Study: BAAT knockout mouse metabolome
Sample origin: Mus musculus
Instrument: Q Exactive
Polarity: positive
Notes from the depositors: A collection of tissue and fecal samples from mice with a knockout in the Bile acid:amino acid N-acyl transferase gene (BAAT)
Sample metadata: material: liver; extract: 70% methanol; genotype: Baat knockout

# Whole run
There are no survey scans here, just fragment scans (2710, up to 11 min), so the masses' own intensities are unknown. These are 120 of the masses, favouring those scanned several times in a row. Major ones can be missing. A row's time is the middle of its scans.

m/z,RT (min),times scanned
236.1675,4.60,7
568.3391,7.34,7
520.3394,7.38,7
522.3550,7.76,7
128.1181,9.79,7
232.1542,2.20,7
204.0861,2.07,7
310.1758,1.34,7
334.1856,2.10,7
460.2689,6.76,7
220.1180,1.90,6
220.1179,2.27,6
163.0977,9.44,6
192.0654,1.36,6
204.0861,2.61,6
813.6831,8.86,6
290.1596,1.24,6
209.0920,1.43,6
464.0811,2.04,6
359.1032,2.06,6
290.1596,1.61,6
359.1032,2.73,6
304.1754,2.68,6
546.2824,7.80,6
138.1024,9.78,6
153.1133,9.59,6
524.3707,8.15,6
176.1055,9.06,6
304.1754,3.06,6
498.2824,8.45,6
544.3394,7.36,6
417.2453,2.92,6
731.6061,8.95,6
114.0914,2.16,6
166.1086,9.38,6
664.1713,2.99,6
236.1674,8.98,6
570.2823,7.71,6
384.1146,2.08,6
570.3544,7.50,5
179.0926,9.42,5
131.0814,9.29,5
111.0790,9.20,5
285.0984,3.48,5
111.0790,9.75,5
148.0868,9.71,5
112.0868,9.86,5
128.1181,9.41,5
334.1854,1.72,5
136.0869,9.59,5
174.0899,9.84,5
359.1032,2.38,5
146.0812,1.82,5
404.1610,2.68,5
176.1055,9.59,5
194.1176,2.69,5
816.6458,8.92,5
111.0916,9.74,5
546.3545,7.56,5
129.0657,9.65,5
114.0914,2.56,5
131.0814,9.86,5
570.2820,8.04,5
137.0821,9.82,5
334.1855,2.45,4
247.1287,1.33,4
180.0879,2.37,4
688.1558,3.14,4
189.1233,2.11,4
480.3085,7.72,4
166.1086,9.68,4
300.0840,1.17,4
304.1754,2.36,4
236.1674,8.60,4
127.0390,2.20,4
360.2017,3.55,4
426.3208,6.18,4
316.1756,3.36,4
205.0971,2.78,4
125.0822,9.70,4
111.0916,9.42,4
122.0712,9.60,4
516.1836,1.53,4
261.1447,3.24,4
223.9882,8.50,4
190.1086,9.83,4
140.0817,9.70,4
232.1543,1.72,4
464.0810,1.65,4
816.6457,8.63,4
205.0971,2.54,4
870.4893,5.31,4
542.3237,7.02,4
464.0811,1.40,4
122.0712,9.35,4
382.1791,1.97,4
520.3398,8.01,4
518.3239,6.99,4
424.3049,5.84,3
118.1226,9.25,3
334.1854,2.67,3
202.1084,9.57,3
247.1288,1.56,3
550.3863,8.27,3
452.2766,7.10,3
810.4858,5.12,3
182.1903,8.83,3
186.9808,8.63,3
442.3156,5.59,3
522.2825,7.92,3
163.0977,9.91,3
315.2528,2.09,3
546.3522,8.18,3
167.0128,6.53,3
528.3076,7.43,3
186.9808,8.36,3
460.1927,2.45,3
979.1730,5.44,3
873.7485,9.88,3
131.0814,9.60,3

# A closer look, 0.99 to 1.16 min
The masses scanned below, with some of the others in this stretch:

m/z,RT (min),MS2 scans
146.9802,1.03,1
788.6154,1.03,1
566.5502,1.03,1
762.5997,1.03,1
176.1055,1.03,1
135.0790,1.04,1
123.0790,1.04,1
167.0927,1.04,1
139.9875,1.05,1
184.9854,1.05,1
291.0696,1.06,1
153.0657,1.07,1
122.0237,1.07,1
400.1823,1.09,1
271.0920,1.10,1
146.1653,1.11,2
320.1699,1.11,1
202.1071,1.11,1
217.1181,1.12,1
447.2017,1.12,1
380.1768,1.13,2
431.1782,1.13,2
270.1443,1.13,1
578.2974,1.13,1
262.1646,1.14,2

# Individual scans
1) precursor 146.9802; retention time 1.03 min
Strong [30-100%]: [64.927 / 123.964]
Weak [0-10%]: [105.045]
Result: Likely magnesium adduct ion: MgC2H4N2O2Cl+. Estimated probability 0.69.

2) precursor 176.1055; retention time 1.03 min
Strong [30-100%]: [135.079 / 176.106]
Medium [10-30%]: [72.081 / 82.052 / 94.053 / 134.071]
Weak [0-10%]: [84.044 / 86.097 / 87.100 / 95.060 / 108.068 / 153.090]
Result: Small ions: 134.071 C7H8N3+, 86.097 C5H12N+, 84.044 C4H6NO+, 72.081 C4H10N+.

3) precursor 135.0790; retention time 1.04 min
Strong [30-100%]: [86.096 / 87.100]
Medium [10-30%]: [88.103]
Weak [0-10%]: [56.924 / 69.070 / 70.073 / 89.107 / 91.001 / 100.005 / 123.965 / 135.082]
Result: Small ions: 86.096 C5H12N+, 69.070 C5H9+.

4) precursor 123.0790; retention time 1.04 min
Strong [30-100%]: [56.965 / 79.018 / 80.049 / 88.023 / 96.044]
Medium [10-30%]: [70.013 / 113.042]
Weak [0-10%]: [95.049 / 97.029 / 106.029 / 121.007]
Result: Small ions: 95.049 C6H7O+, 80.049 C5H6N+, 79.018 C5H3O+.

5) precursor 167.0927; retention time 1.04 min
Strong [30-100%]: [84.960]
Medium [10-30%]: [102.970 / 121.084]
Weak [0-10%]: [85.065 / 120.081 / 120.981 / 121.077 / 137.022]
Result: Tentative composition C7H11N4O+. A better scan would help confirm this. Much of the strong signal is not assigned to this ion.

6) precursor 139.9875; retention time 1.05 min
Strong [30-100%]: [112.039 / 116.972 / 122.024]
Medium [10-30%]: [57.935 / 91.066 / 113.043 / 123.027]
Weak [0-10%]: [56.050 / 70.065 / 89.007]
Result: Reads as inorganic or metal-containing ion. A better scan would help confirm this. Estimated probability 0.76.

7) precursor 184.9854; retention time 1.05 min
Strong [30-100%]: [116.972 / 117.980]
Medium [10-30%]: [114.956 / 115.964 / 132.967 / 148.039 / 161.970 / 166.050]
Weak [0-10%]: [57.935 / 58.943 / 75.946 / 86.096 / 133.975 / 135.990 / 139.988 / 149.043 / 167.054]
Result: Reads as inorganic or metal-containing ion. Estimated probability 0.80.

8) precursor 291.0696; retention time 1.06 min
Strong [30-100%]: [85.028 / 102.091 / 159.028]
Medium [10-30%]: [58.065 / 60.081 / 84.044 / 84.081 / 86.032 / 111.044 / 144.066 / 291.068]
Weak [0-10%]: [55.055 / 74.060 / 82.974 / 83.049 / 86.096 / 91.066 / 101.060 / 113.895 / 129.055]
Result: [M+Na]+ of C10H12N4O5, probably Inosine, O=c1nc[nH]c2c1ncn2C1OC(CO)C(O)C1O. Estimated probability 0.83. Likely class: Purine nucleosides.
Assigned peaks: 291.068 = C10H12N4NaO5+ precursor | 159.028 = C5H4N4NaO+ (C5H8O4 lost) | 144.066 = C6H10NO3+ (C4H2N3NaO2 lost) | 129.055 = C6H9O3+ (C4H3N4NaO2 lost) | 111.044 = C6H7O2+ (C4H5N4NaO3 lost) | 101.060 = C5H9O2+ (C5H3N4NaO3 lost) | 85.028 = C4H5O2+ | 84.081 = C5H10N+ | 84.044 = C4H6NO+ | 83.049 = C5H7O+ | 82.974 = CNaO3+ | 74.060 = C3H8NO+ | 58.065 = C3H8N+ | 55.055 = C4H7+
Chance of each structure for C10H12N4O5 [M+Na]+: Inosine, O=c1nc[nH]c2c1ncn2C1OC(CO)C(O)C1O (0.83) | other (0.17)

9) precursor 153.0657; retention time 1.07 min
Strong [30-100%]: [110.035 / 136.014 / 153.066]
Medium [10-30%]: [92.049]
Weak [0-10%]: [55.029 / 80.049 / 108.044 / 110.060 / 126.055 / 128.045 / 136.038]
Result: The ion is C7H9N2O2+.

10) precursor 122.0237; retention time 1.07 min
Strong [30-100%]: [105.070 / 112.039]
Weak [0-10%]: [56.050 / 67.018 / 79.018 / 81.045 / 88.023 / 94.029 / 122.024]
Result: The ion is C6H4NO2+. Much of the strong signal is not assigned to this ion.

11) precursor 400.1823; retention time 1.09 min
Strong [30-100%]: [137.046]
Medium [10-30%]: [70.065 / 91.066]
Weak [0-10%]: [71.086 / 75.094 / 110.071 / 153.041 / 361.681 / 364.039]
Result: Tentative composition C16H26N5O7+. This ion alone may not settle the call. Estimated probability 0.64.
Assigned peaks: 153.041 = C5H5N4O2+ | 137.046 = C5H5N4O+ | 110.071 = C5H8N3+ | 71.086 = C5H11+ | 70.065 = C4H8N+

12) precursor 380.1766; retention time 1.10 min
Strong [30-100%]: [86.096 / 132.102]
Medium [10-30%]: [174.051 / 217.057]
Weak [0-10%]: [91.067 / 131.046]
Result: Small ions: 132.102 C6H14NO2+, 86.096 C5H12N+.

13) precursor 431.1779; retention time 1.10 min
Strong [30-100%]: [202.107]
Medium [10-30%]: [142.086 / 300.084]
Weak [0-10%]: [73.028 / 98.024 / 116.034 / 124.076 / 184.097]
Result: Small ions: 142.086 C7H12NO2+, 124.076 C7H10NO+, 116.034 C4H6NO3+, 98.024 C4H4NO2+. Tentative formulas, best first: C18H31N4O4S2+, score 0.09.

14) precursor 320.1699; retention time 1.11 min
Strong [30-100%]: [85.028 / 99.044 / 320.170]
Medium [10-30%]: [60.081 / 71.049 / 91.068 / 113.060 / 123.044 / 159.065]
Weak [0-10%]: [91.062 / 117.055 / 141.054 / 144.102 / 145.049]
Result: Ion C14H26NO7+, likely [M+H]+ of C14H25NO7; structure open. Estimated probability 0.96. Likely class: Fatty Acyls.
Assigned peaks: 320.170 = C14H26NO7+ precursor | 159.065 = C7H11O4+ (C7H15NO3 lost) | 145.049 = C6H9O4+ (C8H17NO3 lost) | 144.102 = C7H14NO2+ (C7H12O5 lost) | 141.054 = C7H9O3+ (C7H17NO4 lost) | 123.044 = C7H7O2+ | 117.055 = C5H9O3+ | 113.060 = C6H9O2+ | 99.044 = C5H7O2+ | 85.028 = C4H5O2+ | 71.049 = C4H7O+ | 60.081 = C3H10N+

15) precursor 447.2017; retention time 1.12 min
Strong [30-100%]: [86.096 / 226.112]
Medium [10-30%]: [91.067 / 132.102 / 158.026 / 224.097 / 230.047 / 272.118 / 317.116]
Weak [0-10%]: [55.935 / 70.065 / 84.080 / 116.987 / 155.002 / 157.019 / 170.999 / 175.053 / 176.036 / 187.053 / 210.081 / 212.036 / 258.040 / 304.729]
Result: Small ions: 132.102 C6H14NO2+, 86.096 C5H12N+.

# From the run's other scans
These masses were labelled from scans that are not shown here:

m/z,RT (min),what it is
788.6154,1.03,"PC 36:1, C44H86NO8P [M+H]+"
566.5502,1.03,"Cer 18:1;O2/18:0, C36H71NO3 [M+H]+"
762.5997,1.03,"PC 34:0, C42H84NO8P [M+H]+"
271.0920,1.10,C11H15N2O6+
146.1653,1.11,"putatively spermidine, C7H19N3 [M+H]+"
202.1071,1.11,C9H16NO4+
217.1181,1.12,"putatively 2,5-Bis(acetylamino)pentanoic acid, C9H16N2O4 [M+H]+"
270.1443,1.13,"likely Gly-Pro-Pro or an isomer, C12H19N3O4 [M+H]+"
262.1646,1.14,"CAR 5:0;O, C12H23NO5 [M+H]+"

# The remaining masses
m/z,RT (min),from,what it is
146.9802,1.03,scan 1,probably a magnesium adduct ion
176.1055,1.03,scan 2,not assigned
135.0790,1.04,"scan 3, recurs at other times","not assigned (perhaps background, or a peak's tail)"
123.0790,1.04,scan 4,not assigned
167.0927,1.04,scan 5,tentatively C7H11N4O+ (the spectrum may be mixed)
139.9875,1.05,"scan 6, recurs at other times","probably an inorganic or metal-containing ion (perhaps background, or a peak's tail)"
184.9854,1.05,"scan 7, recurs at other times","probably an inorganic or metal-containing ion (perhaps background, or a peak's tail)"
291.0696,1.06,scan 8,"likely Inosine, C10H12N4O5 [M+Na]+"
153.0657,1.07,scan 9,probably C7H9N2O2+
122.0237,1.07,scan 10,probably C6H4NO2+ (the spectrum may be mixed)
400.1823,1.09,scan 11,tentatively C16H26N5O7+
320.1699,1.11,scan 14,probably C14H25NO7 [M+H]+
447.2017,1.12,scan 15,not assigned
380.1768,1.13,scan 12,not assigned
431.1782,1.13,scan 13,not assigned
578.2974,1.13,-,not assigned